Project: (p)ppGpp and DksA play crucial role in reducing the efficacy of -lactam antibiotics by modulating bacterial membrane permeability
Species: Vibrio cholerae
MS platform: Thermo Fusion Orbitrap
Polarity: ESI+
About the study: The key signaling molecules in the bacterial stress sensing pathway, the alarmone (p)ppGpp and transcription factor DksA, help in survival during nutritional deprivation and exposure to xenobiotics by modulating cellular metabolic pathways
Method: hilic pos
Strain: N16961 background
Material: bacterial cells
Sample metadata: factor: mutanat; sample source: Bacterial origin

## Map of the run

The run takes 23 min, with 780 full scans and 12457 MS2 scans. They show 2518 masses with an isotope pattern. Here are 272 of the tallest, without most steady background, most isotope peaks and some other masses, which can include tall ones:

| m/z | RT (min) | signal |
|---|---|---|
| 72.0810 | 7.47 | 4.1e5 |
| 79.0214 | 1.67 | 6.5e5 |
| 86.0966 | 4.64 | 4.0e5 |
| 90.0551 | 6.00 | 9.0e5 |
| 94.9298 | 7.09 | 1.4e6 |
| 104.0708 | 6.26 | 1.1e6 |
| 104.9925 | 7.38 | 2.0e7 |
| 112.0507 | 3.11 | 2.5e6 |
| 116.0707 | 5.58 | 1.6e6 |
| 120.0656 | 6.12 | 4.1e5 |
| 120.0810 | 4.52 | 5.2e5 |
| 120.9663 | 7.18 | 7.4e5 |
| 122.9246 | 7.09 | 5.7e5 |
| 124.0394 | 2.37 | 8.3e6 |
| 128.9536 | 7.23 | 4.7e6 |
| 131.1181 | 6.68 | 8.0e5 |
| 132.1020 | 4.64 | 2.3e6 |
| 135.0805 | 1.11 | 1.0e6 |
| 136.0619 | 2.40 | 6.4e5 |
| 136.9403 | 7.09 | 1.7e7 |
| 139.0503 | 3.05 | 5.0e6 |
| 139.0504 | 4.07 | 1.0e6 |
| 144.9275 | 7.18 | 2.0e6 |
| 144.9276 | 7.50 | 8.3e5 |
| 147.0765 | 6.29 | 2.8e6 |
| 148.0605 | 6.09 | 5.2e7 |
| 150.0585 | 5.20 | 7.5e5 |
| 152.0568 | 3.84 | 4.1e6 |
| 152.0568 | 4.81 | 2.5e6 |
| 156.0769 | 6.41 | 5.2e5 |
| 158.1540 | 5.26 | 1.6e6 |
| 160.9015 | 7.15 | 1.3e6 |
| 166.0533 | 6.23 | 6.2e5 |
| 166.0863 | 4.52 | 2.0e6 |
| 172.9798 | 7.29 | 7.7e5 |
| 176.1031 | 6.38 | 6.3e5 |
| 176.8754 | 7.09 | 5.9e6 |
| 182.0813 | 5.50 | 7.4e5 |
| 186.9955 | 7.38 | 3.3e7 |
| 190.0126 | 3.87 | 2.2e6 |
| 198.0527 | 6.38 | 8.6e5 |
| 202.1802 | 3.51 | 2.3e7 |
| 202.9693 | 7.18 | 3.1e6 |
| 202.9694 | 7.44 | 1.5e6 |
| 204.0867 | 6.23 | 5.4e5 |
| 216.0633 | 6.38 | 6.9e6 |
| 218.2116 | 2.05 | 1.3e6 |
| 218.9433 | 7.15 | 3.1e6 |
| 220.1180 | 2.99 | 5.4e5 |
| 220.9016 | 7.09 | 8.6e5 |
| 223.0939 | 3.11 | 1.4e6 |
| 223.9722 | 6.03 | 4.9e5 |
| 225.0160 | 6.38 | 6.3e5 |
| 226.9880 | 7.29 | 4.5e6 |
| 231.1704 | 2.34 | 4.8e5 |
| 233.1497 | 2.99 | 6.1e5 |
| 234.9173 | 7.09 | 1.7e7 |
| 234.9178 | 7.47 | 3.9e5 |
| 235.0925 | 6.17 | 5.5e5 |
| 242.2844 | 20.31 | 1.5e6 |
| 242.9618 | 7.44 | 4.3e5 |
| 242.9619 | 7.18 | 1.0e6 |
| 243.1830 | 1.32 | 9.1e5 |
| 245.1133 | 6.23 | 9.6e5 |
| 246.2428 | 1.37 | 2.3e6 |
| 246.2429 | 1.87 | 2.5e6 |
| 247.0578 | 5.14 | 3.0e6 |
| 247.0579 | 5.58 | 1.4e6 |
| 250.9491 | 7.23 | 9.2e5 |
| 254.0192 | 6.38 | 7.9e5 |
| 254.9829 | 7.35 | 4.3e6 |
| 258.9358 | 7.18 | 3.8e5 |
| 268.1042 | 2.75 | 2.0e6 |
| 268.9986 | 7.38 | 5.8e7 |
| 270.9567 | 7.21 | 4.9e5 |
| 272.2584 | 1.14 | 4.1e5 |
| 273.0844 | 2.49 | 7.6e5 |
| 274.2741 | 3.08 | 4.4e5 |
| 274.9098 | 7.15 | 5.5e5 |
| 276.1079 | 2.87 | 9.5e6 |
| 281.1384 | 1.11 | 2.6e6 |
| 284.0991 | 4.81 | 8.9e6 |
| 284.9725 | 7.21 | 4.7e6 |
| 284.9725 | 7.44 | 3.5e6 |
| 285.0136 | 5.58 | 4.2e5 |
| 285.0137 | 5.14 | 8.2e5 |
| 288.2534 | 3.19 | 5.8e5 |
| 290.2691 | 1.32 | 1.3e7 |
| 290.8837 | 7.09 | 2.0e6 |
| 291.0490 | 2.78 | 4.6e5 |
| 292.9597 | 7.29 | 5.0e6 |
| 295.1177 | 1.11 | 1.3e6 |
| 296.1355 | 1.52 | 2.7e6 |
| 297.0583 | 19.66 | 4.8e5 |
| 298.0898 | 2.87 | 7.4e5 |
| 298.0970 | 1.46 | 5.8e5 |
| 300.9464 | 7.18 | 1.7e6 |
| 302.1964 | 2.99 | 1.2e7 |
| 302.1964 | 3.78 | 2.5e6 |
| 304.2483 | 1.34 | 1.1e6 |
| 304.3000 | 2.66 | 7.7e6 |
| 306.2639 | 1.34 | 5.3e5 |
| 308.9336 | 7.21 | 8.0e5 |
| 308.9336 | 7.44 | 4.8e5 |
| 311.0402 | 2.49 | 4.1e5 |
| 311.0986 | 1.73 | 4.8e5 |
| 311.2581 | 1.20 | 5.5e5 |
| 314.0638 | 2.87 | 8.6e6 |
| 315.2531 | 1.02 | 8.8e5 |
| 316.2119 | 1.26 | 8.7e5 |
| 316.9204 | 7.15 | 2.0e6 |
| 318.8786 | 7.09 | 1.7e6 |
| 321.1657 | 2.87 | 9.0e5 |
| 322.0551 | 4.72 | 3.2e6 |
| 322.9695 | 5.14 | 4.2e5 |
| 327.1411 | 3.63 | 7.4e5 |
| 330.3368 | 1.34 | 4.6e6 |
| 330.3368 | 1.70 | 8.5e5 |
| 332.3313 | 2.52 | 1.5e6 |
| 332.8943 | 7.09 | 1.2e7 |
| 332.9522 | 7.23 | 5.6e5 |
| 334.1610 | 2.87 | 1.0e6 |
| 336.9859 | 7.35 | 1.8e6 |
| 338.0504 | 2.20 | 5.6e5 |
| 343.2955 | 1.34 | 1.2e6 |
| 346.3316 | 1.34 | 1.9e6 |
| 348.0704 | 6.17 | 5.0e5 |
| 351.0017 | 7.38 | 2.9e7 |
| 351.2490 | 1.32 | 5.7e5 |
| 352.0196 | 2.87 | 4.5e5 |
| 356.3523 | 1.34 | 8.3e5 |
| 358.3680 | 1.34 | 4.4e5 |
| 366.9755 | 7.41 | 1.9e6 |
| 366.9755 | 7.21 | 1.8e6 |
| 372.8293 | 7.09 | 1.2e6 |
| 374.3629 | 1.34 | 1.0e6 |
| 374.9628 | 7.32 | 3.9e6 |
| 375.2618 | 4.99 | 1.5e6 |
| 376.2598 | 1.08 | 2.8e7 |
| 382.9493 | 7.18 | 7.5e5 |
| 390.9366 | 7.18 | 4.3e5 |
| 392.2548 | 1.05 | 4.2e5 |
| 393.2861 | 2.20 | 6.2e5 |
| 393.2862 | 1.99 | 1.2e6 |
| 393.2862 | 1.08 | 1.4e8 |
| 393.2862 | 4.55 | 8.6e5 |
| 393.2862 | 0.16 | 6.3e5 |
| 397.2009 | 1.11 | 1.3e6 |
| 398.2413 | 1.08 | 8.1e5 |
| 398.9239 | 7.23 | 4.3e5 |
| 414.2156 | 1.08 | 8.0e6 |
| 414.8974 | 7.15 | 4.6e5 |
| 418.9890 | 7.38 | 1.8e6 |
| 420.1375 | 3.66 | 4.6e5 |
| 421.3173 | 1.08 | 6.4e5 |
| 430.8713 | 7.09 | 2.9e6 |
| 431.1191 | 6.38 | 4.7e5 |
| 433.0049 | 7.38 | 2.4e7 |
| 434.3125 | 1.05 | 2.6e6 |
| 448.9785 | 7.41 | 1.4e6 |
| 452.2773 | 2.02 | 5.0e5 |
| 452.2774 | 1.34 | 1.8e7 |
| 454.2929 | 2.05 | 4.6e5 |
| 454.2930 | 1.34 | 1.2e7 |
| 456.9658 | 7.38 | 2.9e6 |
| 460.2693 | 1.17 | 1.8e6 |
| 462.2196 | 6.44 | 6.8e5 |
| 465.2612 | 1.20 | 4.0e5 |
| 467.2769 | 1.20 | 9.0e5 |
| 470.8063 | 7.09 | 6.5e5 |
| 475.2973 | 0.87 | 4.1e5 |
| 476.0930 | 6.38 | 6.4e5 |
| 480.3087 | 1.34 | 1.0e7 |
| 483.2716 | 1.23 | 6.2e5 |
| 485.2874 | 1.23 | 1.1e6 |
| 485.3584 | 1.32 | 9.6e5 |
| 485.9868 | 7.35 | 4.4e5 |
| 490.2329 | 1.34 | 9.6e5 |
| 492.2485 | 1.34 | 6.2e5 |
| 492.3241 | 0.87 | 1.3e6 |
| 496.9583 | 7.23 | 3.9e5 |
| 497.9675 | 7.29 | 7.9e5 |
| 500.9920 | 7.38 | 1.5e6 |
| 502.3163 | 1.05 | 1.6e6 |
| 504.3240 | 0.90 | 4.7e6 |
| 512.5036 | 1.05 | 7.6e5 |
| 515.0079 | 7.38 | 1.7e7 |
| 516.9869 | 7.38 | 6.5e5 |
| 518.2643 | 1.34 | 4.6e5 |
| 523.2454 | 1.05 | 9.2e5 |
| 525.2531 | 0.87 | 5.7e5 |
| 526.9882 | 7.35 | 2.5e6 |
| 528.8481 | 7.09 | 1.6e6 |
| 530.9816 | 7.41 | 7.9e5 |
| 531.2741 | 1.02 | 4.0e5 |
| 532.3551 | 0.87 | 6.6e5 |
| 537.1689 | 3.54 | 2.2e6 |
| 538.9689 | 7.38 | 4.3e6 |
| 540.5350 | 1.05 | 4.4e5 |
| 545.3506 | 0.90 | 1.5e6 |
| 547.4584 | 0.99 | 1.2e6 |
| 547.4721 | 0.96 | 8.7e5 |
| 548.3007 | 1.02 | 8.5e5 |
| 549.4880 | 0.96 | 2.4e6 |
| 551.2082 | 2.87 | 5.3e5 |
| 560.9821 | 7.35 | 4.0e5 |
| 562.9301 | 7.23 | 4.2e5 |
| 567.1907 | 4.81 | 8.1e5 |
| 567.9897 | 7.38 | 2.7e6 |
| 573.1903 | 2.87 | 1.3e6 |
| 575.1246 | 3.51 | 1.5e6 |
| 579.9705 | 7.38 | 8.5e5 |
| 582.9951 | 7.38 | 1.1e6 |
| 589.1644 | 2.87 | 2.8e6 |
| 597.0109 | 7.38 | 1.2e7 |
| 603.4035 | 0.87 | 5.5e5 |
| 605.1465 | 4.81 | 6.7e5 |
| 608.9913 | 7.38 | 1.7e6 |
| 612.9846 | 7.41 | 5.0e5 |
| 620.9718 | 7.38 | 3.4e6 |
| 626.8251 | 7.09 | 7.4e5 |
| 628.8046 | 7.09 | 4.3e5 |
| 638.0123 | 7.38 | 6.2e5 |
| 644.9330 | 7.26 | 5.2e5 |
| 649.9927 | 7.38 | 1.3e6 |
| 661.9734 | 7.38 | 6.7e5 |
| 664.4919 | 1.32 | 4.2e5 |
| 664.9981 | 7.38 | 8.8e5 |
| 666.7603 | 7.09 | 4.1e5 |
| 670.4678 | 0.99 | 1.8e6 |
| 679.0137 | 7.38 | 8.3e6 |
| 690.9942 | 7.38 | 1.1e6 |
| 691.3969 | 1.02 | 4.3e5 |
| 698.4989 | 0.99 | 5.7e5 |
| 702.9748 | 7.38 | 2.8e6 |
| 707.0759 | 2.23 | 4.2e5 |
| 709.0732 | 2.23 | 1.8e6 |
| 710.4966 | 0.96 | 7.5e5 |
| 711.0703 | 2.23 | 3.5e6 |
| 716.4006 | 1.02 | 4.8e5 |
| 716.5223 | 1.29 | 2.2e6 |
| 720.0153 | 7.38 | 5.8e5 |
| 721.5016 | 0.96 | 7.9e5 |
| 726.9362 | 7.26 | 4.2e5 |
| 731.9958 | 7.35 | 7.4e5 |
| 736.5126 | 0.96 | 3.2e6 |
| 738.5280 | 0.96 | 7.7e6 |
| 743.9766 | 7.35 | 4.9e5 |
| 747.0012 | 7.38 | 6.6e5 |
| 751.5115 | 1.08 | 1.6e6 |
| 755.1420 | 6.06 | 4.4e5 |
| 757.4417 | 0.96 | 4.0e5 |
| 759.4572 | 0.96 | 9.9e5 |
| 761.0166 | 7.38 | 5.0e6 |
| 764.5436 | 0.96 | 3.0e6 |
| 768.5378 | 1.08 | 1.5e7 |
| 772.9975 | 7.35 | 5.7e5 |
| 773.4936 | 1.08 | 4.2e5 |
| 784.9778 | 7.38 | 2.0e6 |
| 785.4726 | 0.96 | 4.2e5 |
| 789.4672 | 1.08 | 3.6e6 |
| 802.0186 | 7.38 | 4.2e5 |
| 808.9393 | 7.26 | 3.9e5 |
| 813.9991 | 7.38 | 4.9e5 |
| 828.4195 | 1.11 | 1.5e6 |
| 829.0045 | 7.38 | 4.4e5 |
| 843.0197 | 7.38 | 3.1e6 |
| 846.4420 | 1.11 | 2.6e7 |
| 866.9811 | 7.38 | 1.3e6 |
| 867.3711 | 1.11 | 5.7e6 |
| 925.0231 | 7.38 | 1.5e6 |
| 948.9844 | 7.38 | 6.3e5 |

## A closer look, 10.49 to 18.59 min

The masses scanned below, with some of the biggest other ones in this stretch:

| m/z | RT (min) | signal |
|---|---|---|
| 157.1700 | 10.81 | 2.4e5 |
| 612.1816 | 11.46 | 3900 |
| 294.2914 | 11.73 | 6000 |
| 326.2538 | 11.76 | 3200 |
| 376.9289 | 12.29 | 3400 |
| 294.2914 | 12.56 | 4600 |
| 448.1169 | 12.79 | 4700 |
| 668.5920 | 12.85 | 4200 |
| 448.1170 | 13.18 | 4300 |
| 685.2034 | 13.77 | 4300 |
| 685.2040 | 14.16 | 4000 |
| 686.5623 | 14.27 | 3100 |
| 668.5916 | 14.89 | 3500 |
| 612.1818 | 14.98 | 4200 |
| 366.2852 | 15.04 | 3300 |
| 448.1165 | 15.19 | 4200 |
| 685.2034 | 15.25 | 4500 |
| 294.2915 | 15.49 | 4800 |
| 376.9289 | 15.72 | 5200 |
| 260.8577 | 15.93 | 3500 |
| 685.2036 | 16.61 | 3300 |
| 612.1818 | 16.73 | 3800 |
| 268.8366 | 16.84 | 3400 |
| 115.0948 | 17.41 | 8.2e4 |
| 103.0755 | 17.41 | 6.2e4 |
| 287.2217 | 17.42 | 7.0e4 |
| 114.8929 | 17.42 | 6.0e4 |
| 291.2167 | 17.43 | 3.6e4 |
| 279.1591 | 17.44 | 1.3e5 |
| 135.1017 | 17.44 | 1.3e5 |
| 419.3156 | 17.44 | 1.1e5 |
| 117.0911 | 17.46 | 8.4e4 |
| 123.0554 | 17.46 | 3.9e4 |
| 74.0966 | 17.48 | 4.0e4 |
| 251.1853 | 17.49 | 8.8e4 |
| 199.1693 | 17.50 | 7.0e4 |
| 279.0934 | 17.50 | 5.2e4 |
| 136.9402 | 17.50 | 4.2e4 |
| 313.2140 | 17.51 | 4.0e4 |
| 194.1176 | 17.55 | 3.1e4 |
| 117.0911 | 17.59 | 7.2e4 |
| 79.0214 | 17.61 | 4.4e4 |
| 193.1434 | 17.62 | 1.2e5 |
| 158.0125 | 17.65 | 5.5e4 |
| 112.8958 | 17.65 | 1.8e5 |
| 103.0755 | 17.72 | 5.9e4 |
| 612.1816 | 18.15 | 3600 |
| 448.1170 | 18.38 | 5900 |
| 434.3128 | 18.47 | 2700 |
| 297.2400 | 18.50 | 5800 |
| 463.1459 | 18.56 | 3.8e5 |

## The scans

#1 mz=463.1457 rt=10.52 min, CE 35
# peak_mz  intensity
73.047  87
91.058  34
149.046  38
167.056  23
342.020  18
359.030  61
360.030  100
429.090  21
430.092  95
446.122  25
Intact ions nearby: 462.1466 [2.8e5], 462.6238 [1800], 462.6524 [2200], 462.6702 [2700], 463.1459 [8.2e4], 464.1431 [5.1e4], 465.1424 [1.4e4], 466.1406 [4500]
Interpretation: Reads as siloxane background ion. Estimated probability 0.95.

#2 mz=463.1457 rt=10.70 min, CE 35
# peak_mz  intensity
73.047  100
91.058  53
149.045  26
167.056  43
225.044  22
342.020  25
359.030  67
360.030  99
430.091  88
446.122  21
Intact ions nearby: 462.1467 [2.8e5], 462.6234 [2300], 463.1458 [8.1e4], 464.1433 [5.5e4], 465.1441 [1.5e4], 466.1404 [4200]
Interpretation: Reads as siloxane background ion. Estimated probability 0.95.

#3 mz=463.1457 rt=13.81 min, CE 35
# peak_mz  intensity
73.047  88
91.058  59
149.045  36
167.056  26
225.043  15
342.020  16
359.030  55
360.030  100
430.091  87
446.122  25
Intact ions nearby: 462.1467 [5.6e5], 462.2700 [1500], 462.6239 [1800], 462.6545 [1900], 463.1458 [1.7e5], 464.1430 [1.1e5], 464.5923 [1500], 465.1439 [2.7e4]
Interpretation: Reads as siloxane background ion. Estimated probability 0.95.

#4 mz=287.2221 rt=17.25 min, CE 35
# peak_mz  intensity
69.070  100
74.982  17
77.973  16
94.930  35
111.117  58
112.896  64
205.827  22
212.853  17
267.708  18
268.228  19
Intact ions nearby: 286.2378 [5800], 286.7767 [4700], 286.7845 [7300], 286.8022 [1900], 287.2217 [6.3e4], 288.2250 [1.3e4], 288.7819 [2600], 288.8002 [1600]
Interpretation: Likely 2,2,4-Trimethyl-1,3-pentadienol diisobutyrate, CC(C)C(=O)OCC(C)(C)C(OC(=O)C(C)C)C(C)C (C16H30O4, [M+H]+). Some main peaks are unassigned, so the spectrum may be mixed.

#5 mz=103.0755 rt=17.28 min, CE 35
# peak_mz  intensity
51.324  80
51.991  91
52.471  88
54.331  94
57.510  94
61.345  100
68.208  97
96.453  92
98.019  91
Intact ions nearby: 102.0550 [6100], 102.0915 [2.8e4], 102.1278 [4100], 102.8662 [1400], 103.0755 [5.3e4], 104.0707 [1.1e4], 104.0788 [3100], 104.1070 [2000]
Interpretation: Ion formula C5H11O2+; adduct and structure open. This scan alone may not settle the call. Some main peaks are unassigned, so the spectrum may be mixed.

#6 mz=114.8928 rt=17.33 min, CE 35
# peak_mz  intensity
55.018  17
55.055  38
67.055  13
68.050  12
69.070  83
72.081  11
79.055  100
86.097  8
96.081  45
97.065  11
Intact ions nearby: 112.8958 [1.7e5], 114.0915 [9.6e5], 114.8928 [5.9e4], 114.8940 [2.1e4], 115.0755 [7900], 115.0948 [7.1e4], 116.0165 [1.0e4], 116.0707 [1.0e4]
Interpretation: Unknown. The spectrum may be mixed.

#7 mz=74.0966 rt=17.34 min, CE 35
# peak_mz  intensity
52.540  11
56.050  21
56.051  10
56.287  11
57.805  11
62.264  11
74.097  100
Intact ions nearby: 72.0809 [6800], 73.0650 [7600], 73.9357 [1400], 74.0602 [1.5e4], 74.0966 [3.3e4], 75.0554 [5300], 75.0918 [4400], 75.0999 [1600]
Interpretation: Ion formula C4H12N+; adduct and structure open. This scan alone may not settle the call.

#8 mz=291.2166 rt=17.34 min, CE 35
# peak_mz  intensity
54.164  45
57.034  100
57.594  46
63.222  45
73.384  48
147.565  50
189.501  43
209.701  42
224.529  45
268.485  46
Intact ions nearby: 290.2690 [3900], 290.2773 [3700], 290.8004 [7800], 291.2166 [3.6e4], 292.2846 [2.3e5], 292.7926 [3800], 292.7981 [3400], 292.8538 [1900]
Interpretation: Tentative composition C15H31O5+. This scan alone may not settle the call. Some main peaks are unassigned, so the spectrum may be mixed.

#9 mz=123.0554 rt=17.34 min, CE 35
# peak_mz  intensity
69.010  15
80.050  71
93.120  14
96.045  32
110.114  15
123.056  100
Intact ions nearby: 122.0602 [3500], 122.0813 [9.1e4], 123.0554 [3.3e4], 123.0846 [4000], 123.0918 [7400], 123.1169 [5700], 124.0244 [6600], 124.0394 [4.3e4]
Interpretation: Mass differences fit HCN to 96.045, HNCO to 80.050. Assigned ions: 96.045 C5H6NO+, 80.050 C5H6N+, 69.010 C2HN2O+. Tentatively Isonicotinamide, NC(=O)c1ccncc1 or a related isomer (C6H6N2O, [M+H]+). Estimated probability 0.53.

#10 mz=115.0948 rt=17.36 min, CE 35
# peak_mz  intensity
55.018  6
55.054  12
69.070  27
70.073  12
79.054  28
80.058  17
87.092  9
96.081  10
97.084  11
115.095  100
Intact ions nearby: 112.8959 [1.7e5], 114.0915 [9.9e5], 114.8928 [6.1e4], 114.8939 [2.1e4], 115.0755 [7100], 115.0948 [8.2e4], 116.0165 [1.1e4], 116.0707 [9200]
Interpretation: Mass differences fit H2O to 97.084, H2O + NH3 to 80.058. Tentatively Caprolactam, OC1=NCCCCC1 (C6H11NO, [M+H]+). What was isolated is the M+1 isotope of that ion. Estimated probability 0.68. The spectrum may be mixed.

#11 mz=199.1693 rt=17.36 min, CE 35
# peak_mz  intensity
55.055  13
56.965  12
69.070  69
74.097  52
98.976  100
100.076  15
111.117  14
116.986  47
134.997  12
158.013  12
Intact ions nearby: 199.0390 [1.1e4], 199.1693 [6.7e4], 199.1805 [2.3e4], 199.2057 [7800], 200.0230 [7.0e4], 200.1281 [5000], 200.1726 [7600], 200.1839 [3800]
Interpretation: Tentative composition C12H23O2+. Some main peaks are unassigned, so the spectrum may be mixed.

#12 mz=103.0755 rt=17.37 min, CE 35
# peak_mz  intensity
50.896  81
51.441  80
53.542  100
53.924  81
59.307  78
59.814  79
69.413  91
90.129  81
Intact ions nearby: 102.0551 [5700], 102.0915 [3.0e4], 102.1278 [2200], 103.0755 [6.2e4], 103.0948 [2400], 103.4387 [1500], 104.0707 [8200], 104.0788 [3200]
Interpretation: Ion formula C5H11O2+; adduct and structure open. This scan alone may not settle the call. Some main peaks are unassigned, so the spectrum may be mixed.

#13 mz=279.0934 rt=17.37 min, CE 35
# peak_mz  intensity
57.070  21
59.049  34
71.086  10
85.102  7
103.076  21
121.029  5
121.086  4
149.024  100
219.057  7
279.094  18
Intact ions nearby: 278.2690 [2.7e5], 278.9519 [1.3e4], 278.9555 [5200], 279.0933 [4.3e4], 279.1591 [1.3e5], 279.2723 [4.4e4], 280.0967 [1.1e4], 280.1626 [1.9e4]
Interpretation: Tentative composition C18H16OP+. Some main peaks are unassigned, so the spectrum may be mixed. The spectrum may be mixed.

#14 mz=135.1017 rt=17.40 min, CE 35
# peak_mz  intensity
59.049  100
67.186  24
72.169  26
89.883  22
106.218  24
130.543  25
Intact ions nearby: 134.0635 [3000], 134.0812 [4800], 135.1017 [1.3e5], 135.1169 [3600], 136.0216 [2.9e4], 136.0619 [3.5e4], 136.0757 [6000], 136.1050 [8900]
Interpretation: Ion formula C6H15O3+; adduct and structure open. This scan alone may not settle the call. Some main peaks are unassigned, so the spectrum may be mixed.

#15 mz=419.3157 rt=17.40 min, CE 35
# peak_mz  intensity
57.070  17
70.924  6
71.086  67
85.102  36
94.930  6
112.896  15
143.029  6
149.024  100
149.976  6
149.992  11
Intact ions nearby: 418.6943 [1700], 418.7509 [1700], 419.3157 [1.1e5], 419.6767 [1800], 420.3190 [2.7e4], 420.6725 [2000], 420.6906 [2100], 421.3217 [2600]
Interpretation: Tentative formulas, best first: C26H43O4+, score 0.83.

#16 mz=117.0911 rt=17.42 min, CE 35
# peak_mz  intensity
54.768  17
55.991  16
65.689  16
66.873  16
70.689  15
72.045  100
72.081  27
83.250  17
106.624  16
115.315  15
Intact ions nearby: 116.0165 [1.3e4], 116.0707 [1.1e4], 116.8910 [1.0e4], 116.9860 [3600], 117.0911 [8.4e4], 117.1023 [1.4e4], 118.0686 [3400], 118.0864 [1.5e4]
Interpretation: Tentative composition C6H13O2+. Some main peaks are unassigned, so the spectrum may be mixed.

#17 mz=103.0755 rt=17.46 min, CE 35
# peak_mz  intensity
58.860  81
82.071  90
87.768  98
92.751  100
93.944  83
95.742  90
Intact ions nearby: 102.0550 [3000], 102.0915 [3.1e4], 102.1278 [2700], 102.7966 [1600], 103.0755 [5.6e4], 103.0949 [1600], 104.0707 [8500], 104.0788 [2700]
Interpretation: Ion formula C5H11O2+; adduct and structure open. This scan alone may not settle the call. Some main peaks are unassigned, so the spectrum may be mixed.

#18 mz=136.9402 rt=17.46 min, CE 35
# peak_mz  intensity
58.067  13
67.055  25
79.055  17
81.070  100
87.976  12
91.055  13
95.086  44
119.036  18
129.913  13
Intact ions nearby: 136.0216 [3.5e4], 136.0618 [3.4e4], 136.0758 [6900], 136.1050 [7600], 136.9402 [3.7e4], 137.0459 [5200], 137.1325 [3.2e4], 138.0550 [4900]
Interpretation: Unknown. The spectrum may be mixed.

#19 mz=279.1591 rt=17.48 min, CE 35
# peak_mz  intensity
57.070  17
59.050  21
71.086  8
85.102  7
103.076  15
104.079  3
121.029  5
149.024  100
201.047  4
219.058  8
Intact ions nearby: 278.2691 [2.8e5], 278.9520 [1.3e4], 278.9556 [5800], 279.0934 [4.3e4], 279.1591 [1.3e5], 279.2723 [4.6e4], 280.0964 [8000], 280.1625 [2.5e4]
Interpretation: C16H23O4+; most likely C16H22O4 as [M+H]+. No structure assigned. Estimated probability 0.82. Likely class: Benzene and substituted derivatives.

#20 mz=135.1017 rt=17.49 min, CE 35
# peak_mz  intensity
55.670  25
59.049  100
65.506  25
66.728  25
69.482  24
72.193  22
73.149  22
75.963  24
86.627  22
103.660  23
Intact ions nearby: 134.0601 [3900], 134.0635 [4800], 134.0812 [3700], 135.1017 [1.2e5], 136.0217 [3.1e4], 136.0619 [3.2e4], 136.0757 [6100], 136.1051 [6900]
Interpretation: C6H15O3+; most likely C6H14O3 as [M+H]+. No structure assigned. Some main peaks are unassigned, so the spectrum may be mixed.

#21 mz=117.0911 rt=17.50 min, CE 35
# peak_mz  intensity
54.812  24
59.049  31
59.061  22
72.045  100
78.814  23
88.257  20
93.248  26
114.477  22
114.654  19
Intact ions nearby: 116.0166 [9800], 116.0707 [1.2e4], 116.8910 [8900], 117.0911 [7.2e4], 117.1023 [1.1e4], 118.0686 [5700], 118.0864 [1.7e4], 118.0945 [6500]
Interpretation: C6H13O2+; most likely C6H12O2 as [M+H]+. No structure assigned. Some main peaks are unassigned, so the spectrum may be mixed.

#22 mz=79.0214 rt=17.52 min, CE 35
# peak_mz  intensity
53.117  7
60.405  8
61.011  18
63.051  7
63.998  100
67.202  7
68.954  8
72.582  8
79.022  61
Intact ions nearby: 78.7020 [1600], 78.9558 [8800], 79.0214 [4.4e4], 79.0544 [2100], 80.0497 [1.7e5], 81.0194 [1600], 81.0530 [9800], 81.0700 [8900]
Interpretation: Mass differences fit H2O to 61.011. Tentatively Dimethyl sulfoxide, C[S+](C)[O-] (C2H6OS, [M+H]+). Estimated probability 0.51.
Chance of each structure for C2H6OS [M+H]+:
- Dimethyl sulfoxide, C[S+](C)[O-] 0.51
- 2-Mercaptoethanol, OCCS 0.14
- not listed 0.35

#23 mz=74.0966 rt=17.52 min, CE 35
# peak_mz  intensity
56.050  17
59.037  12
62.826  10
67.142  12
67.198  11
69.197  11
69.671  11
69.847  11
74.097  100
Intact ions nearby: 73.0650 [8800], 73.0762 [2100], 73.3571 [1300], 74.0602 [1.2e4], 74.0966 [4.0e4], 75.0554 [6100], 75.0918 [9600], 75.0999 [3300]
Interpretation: Ion formula C4H12N+; adduct and structure open. This scan alone may not settle the call.

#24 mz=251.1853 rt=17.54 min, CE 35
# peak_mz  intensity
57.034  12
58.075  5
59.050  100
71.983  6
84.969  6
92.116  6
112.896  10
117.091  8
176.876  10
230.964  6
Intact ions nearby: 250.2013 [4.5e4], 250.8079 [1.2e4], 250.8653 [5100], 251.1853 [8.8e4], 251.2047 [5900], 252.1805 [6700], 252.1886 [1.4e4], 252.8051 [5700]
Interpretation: Tentatively Tetrapropylene glycol, CC(O)COC(C)COC(C)COC(C)CO (C12H26O5, [M+H]+). This scan alone may not settle the call. Estimated probability 0.51.
Chance of each structure for C12H26O5 [M+H]+:
- Tetrapropylene glycol, CC(O)COC(C)COC(C)COC(C)CO 0.51
- CC(O)COC(C)COCC(C)OCC(C)O 0.07
- CCC(O)OC(C)COCC(C)OC(O)CC 0.04
- not listed 0.38

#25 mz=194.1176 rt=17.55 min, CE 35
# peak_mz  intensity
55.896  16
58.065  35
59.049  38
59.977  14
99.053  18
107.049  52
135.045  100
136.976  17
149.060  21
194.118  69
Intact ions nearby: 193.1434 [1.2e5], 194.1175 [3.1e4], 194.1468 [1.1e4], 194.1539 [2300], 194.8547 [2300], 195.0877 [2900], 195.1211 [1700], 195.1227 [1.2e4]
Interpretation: Mass differences fit C2H7N to 149.060, C3H9N to 135.045.

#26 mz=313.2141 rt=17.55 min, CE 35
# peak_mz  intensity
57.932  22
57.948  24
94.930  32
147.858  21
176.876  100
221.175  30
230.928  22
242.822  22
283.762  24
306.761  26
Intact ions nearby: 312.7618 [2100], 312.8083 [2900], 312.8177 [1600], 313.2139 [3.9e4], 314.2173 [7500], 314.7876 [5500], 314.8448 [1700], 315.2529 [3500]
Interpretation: Ion formula C16H34KO3+; adduct and structure open. Another ion of the same compound would help confirm this. Some main peaks are unassigned, so the spectrum may be mixed.

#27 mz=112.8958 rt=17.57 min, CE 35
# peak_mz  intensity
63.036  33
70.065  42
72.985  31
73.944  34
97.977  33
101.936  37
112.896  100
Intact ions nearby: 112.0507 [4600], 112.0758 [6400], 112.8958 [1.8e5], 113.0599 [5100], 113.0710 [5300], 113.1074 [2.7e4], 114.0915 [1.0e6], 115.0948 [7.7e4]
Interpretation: Reads as inorganic or metal-containing ion. Estimated probability 0.65.

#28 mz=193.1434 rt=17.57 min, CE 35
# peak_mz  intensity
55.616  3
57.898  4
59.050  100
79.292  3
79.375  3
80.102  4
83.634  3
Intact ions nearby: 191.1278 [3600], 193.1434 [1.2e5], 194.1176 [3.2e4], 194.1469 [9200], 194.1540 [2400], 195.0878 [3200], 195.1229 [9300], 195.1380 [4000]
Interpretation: C9H21O4+; most likely C9H20O4 as [M+H]+. No structure assigned. Estimated probability 0.74.

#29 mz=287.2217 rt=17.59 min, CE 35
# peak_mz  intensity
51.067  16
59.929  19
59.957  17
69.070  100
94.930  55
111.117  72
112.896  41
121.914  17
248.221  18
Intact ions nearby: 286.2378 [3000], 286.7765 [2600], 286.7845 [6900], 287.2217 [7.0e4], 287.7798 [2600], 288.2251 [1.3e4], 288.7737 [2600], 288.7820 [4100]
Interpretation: Likely 2,2,4-Trimethyl-1,3-pentadienol diisobutyrate, CC(C)C(=O)OCC(C)(C)C(OC(=O)C(C)C)C(C)C (C16H30O4, [M+H]+). Some main peaks are unassigned, so the spectrum may be mixed.

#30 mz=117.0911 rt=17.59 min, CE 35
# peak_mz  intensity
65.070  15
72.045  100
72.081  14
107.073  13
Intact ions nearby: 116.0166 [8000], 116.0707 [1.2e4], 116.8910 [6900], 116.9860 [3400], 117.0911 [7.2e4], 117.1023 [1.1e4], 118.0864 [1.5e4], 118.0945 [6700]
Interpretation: C6H13O2+; most likely C6H12O2 as [M+H]+. No structure assigned. Some main peaks are unassigned, so the spectrum may be mixed.

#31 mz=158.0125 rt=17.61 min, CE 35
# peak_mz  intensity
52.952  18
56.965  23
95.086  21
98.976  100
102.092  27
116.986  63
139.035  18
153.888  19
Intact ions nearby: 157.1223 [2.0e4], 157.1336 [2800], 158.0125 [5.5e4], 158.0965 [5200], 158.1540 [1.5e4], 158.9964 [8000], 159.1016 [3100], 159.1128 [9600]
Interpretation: Reads as inorganic or metal-containing ion. Estimated probability 0.80.

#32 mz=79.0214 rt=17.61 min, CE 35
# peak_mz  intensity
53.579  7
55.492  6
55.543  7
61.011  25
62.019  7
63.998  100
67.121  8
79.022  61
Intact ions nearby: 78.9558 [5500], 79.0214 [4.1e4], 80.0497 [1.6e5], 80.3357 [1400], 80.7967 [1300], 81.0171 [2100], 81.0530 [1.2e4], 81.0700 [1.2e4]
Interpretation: Mass differences fit H2O to 61.011. Tentatively Dimethyl sulfoxide, C[S+](C)[O-] (C2H6OS, [M+H]+). Estimated probability 0.69.
Chance of each structure for C2H6OS [M+H]+:
- Dimethyl sulfoxide, C[S+](C)[O-] 0.69
- not listed 0.31

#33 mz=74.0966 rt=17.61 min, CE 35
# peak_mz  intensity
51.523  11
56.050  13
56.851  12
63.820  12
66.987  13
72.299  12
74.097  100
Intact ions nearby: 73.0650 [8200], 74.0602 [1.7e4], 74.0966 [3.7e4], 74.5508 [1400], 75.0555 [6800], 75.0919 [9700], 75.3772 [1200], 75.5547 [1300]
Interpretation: Ion formula C4H12N+; adduct and structure open. This scan alone may not settle the call.

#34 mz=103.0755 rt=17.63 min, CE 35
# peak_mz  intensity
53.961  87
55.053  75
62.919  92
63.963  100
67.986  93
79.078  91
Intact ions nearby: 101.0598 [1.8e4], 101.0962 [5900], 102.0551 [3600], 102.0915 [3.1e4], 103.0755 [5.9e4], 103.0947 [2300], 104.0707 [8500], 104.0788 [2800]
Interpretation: C5H11O2+; most likely C5H10O2 as [M+H]+. No structure assigned. Some main peaks are unassigned, so the spectrum may be mixed.

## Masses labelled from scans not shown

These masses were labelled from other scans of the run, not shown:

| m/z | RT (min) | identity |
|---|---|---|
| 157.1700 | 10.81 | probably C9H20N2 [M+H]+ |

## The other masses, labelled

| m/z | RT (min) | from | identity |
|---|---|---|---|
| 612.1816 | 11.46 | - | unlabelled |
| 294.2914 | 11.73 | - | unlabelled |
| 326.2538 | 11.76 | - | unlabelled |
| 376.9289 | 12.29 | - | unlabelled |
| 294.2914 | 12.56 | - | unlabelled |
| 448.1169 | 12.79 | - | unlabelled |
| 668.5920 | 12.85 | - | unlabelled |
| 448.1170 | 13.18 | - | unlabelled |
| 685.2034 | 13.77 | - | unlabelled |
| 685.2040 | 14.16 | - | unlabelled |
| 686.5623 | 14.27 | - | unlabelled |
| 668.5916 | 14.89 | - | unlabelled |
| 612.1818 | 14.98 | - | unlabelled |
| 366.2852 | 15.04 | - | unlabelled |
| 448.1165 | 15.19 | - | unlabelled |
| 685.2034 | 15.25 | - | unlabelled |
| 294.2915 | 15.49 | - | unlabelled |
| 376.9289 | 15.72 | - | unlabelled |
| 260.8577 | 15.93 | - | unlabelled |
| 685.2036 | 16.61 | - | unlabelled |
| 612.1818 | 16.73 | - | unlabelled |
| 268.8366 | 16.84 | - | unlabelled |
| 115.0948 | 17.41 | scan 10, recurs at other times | perhaps an isotope peak of C6H12NO+ (perhaps background, or a peak's tail) |
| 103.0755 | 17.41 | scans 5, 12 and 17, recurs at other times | probably C5H11O2+ (the spectrum may be mixed) (perhaps background, or a peak's tail) |
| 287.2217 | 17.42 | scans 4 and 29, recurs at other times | likely 2,2,4-Trimethyl-1,3-pentadienol diisobutyrate, C16H30O4 [M+H]+ (the spectrum may be mixed), usually a lab contaminant (perhaps background, or a peak's tail) |
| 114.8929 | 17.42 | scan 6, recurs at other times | unlabelled (perhaps background, or a peak's tail) |
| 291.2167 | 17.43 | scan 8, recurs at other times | tentatively C15H31O5+ (the spectrum may be mixed) (perhaps background, or a peak's tail) |
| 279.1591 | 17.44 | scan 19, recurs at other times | probably C16H22O4 [M+H]+ (perhaps background, or a peak's tail) |
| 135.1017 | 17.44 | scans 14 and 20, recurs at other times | probably C6H14O3 [M+H]+ (the spectrum may be mixed) (perhaps background, or a peak's tail) |
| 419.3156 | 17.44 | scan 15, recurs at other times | unlabelled (perhaps background, or a peak's tail) |
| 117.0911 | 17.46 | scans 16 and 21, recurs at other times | probably C6H12O2 [M+H]+ (the spectrum may be mixed) (perhaps background, or a peak's tail) |
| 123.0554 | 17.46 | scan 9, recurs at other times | tentatively Isonicotinamide or an isomer, C6H6N2O [M+H]+ (perhaps background, or a peak's tail) |
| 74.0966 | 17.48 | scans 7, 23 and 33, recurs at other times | probably C4H12N+ (perhaps background, or a peak's tail) |
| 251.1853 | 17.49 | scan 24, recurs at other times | tentatively Tetrapropylene glycol, C12H26O5 [M+H]+, usually a lab contaminant (perhaps background, or a peak's tail) |
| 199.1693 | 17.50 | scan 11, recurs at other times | tentatively C12H23O2+ (the spectrum may be mixed) (perhaps background, or a peak's tail) |
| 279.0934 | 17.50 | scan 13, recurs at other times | tentatively C18H16OP+ (the spectrum may be mixed) (perhaps background, or a peak's tail) |
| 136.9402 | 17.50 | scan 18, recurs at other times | unlabelled (perhaps background, or a peak's tail) |
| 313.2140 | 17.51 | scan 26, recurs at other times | probably C16H34KO3+ (the spectrum may be mixed) (perhaps background, or a peak's tail) |
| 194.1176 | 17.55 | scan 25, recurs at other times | unlabelled (perhaps background, or a peak's tail) |
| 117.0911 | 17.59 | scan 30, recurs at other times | probably C6H12O2 [M+H]+ (the spectrum may be mixed) (perhaps background, or a peak's tail) |
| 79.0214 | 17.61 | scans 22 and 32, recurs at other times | tentatively Dimethyl sulfoxide, C2H6OS [M+H]+, usually a lab contaminant (perhaps background, or a peak's tail) |
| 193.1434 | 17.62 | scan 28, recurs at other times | probably C9H20O4 [M+H]+ (perhaps background, or a peak's tail) |
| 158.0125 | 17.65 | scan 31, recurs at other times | probably an inorganic or metal-containing ion (perhaps background, or a peak's tail) |
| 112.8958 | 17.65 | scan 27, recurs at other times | probably an inorganic or metal-containing ion (perhaps background, or a peak's tail) |
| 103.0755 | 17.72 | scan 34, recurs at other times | probably C5H10O2 [M+H]+ (the spectrum may be mixed) (perhaps background, or a peak's tail) |
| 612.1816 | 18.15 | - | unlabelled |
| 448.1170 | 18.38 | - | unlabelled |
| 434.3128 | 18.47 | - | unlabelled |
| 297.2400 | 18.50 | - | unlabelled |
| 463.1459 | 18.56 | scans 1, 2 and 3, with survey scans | probably an isotope peak of 462.1469 |